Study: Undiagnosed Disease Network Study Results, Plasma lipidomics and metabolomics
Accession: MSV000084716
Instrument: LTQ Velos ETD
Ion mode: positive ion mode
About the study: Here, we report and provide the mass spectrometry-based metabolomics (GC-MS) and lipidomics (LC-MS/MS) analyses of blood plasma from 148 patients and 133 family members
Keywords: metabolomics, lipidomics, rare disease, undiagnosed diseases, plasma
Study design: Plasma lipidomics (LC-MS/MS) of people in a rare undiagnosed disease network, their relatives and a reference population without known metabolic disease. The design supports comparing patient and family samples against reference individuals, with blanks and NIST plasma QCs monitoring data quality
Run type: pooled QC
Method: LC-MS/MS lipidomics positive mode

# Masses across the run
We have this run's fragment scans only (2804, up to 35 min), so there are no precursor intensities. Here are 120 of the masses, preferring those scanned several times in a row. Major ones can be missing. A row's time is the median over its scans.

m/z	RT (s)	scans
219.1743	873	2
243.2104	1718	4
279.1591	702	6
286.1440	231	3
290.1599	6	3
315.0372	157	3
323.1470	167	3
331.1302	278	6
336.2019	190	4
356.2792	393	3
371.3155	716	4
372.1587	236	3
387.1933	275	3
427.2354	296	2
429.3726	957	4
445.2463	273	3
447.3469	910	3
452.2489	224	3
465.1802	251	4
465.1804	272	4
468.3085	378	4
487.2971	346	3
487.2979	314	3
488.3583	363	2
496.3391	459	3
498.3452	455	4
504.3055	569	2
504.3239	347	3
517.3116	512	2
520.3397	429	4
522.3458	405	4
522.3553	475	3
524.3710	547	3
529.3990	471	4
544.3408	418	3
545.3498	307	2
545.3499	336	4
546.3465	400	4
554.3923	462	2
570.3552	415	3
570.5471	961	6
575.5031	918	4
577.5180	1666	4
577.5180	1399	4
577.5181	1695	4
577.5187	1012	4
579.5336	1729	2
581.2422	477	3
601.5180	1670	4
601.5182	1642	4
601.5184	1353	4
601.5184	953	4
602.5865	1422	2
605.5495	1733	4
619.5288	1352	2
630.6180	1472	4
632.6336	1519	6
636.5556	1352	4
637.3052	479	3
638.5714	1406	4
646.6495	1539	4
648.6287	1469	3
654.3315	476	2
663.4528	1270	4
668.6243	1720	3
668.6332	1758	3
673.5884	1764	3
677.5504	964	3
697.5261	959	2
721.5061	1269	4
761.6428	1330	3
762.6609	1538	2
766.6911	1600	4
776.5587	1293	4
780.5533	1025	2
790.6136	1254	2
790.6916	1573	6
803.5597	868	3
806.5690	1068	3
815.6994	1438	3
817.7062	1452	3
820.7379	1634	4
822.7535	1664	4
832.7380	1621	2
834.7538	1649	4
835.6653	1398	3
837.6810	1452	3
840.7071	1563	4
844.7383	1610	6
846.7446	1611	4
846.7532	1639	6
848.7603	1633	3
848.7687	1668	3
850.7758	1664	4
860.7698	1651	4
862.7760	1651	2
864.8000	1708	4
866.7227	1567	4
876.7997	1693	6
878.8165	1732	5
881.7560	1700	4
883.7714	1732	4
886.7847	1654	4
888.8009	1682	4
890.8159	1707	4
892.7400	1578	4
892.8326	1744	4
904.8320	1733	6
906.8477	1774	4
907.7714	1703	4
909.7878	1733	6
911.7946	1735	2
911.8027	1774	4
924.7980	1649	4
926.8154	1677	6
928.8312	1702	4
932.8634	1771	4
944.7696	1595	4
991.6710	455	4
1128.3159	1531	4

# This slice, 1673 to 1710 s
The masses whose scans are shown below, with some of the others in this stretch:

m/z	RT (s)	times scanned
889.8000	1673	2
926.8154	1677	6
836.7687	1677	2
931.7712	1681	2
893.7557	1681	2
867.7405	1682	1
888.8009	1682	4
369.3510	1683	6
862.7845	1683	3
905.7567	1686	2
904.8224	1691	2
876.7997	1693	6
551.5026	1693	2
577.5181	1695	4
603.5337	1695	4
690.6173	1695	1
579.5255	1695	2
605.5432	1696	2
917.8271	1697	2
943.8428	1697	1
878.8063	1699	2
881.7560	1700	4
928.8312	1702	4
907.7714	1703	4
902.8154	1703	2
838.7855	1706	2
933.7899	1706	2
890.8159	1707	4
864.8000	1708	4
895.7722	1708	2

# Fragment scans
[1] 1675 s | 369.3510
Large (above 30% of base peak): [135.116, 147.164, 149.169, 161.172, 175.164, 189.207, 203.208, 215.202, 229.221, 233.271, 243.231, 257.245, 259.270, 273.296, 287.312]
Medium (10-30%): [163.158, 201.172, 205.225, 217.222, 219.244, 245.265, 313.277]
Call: Best ion formula, uncertain: C27H45+. A better scan would help confirm this. Some main peaks are unassigned, so the spectrum may be mixed.

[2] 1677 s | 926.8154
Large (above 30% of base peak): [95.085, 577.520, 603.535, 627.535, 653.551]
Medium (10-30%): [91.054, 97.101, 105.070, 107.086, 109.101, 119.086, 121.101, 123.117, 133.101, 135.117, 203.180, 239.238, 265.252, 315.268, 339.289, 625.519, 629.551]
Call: Level 3: TG 56:5 | C59H104O6 | [M+NH4]+.
Peak formulas, by exact mass:
- 91.054 = C7H7+
- 95.085 = C7H11+
- 97.101 = C7H13+
- 105.070 = C8H9+
- 107.086 = C8H11+
- 109.101 = C8H13+
- 119.086 = C9H11+
- 121.101 = C9H13+
- 123.117 = C9H15+
- 133.101 = C10H13+
- 135.117 = C10H15+
- 203.180 = C15H23+
- 239.238 = C16H31O+
- 265.252 = C18H33O+
- 315.268 = C22H35O+
- 339.289 = C21H39O3+
- 577.520 = C37H69O4+
- 603.535 = C39H71O4+
- 625.519 = C41H69O4+
- 627.535 = C41H71O4+
- 629.551 = C41H73O4+
- 653.551 = C43H73O4+

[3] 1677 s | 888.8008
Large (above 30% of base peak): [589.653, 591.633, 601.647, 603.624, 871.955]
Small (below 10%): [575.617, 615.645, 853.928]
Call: Best ion formula, uncertain: C56H106NO6+. (p = 0.86).
Peak formulas, by exact mass:
- 615.645 = C43H83O+

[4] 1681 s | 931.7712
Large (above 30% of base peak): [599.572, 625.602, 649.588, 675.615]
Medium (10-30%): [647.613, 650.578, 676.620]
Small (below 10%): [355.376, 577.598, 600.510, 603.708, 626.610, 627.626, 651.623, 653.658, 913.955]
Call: Elutes with scan 2, and the two masses fit one molecule, C59H104O6, as [M+NH4]+ there and [M+Na]+ here. That would make the ion C59H104NaO6+.
Peak formulas, by exact mass:
- 599.572 = C39H76NaO2+
- 627.626 = C40H83O4+
- 649.588 = C43H78NaO2+

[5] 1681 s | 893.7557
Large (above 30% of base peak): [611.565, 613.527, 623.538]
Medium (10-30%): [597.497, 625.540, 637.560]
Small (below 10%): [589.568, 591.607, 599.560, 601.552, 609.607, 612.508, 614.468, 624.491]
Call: The ion is C56H102NaO6+. A better scan would help confirm this.

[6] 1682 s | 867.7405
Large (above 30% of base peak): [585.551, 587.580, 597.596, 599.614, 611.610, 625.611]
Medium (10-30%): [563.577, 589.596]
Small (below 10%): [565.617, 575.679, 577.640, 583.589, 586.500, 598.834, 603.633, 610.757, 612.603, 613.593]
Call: The ion is C54H100NaO6+. A better scan would help confirm this. (p = 0.95).
Peak formulas, by exact mass:
- 563.577 = C38H75O2+
- 599.614 = C42H79O+
- 611.610 = C41H80NaO+
- 613.593 = C42H77O2+
- 625.611 = C40H81O4+

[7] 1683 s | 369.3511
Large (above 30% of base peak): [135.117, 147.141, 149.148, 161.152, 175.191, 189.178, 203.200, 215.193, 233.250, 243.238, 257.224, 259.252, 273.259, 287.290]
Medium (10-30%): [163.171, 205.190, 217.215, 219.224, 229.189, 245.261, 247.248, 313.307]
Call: Best ion formula, uncertain: C27H45+. A better scan would help confirm this. Some main peaks are unassigned, so the spectrum may be mixed.

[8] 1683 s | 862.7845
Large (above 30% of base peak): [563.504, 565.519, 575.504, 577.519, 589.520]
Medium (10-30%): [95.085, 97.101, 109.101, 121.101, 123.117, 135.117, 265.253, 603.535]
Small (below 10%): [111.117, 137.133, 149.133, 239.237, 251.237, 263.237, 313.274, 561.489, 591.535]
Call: [M+NH4]+ of TG 51:2, C54H100O6 (rule-based lipid annotation).
Peak formulas, by exact mass:
- 95.085 = C7H11+
- 97.101 = C7H13+
- 109.101 = C8H13+
- 111.117 = C8H15+
- 121.101 = C9H13+
- 123.117 = C9H15+
- 135.117 = C10H15+
- 137.133 = C10H17+
- 149.133 = C11H17+
- 239.237 = C16H31O+
- 251.237 = C17H31O+
- 263.237 = C18H31O+
- 265.253 = C18H33O+
- 313.274 = C19H37O3+
- 561.489 = C36H65O4+
- 563.504 = C36H67O4+
- 565.519 = C36H69O4+
- 575.504 = C37H67O4+
- 577.519 = C37H69O4+
- 589.520 = C38H69O4+
- 591.535 = C38H71O4+
- 603.535 = C39H71O4+

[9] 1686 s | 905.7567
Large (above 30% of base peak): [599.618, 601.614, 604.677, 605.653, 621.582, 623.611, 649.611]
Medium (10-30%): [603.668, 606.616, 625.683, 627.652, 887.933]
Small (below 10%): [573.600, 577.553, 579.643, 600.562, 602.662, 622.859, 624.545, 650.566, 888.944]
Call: The ion is C57H102NaO6+. A better scan would help confirm this.

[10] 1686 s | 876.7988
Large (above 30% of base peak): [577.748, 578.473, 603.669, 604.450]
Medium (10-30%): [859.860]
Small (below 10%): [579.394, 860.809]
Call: Best ion formula, uncertain: C55H106NO6+. A better scan would help confirm this.

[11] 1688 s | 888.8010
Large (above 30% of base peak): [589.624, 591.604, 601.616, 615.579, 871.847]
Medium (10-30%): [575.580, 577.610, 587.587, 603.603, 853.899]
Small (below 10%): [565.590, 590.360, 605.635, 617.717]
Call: The ion is C56H106NO6+.

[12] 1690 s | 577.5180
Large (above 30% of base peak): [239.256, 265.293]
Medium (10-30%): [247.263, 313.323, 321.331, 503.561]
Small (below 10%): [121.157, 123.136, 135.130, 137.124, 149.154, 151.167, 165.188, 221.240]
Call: Best ion formula, uncertain: C37H69O4+. A better scan would help confirm this. Some main peaks are unassigned, so the spectrum may be mixed.

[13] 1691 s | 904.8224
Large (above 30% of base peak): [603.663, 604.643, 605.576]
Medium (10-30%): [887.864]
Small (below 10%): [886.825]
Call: The ion is C57H108NO6+. What was isolated is the M+2 isotope of that ion.

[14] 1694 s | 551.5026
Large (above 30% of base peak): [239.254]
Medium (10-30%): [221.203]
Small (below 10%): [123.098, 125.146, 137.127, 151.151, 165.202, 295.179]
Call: The ion is C35H67O4+. A better scan would help confirm this.

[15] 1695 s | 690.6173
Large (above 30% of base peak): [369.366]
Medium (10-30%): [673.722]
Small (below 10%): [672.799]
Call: Best ion formula, uncertain: C47H80NO2+. A better scan would help confirm this. Some main peaks are unassigned, so the spectrum may be mixed.

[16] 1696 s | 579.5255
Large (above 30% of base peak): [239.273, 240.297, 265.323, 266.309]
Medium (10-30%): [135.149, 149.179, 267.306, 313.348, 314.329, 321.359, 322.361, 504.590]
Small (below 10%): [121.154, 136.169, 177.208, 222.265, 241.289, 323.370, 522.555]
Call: Best ion formula, uncertain: C37H69O4+. What was isolated is the M+2 isotope of that ion.

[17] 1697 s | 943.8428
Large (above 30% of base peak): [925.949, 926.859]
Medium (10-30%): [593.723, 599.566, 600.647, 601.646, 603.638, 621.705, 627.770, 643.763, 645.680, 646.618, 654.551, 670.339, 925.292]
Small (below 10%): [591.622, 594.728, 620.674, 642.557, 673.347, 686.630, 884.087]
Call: Best ion formula, uncertain: C59H111N2O6+. Another ion of the same compound would help confirm this.

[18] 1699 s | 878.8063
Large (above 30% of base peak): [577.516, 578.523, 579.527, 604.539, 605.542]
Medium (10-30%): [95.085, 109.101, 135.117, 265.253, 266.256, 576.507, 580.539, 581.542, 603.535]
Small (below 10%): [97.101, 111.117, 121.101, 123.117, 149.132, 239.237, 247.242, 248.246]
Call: Best ion formula, uncertain: C55H106NO6+. What was isolated is the M+2 isotope of that ion.

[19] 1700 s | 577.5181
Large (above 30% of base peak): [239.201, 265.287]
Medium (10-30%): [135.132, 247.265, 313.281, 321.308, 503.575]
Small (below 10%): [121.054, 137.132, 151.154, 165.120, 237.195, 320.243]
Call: Best ion formula, uncertain: C37H69O4+.

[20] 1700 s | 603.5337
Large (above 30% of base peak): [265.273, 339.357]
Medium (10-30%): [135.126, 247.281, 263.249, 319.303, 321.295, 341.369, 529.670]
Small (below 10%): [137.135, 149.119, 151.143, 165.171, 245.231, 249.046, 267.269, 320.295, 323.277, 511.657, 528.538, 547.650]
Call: Best ion formula, uncertain: C39H71O4+. Some main peaks are unassigned, so the spectrum may be mixed.

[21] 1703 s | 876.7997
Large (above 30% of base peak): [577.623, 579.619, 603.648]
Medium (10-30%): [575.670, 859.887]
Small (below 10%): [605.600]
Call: The ion is C55H106NO6+. A better scan would help confirm this.

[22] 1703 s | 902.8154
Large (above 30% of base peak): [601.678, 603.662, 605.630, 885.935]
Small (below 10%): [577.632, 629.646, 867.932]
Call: The ion is C57H108NO6+. A better scan would help confirm this.

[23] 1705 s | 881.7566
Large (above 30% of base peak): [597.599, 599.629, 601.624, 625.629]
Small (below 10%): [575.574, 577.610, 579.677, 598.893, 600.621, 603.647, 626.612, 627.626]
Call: Likely formula C55H102O6 ([M+Na]+, ion C55H102NaO6+). (p = 0.90). Likely class: Glycerolipids. A better scan would help confirm this.
Peak formulas, by exact mass:
- 597.599 = C42H77O+
- 601.624 = C40H82NaO+
- 627.626 = C40H83O4+

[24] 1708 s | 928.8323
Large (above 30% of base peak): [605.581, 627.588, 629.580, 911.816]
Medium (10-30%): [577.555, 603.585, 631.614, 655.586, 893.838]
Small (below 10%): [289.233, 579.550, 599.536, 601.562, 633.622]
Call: The ion is C59H110NO6+.

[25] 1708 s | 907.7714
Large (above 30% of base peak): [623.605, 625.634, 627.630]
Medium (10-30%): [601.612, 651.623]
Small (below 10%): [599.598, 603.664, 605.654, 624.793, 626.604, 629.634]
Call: The ion is C57H104NaO6+. A better scan would help confirm this.

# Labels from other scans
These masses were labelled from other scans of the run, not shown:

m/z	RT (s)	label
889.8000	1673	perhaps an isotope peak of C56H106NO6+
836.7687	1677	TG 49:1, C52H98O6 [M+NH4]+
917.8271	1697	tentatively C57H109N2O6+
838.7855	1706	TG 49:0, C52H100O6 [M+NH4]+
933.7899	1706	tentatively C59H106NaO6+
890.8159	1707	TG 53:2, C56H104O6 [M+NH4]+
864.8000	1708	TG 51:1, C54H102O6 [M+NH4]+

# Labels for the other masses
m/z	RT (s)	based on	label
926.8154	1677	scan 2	TG 56:5, C59H104O6 [M+NH4]+
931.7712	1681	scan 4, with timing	probably [M+Na]+ of the molecule that gives 926.8154 (TG 56:5)
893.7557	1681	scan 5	probably C56H102NaO6+
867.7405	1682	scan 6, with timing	probably [M+Na]+ of the molecule that gives 862.7845 (TG 51:2)
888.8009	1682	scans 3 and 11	tentatively C56H106NO6+
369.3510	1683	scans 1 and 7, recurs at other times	tentatively C27H45+ (the spectrum may be mixed) (perhaps background, or a peak's tail)
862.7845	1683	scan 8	TG 51:2, C54H100O6 [M+NH4]+
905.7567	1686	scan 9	probably C57H102NaO6+
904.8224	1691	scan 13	perhaps an isotope peak of C57H108NO6+
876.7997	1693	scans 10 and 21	tentatively C55H106NO6+
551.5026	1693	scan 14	probably C35H67O4+
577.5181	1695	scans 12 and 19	tentatively C37H69O4+ (the spectrum may be mixed)
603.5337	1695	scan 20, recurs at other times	tentatively C39H71O4+ (the spectrum may be mixed) (perhaps background, or a peak's tail)
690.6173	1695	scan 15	tentatively C47H80NO2+ (the spectrum may be mixed)
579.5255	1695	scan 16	perhaps an isotope peak of C37H69O4+
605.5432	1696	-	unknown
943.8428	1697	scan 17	tentatively C59H111N2O6+
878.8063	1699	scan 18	perhaps an isotope peak of C55H106NO6+
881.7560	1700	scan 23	probably C55H102O6 [M+Na]+
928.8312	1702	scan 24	probably C59H110NO6+
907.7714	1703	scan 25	probably C57H104NaO6+
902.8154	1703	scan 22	probably C57H108NO6+
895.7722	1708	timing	probably [M+Na]+ of the molecule that gives 890.8159 (TG 53:2)

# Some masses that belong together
- At 1677 s, 2 masses probably come from one molecule, TG 56:5 (C59H104O6): 926.8154 [M+NH4]+ and 931.7712 [M+Na]+.
- At 1683 s, 2 masses probably come from one molecule, TG 51:2 (C54H100O6): 862.7845 [M+NH4]+ and 867.7405 [M+Na]+.
- At 1707 s, 2 masses probably come from one molecule, TG 53:2 (C56H104O6): 890.8159 [M+NH4]+ and 895.7722 [M+Na]+.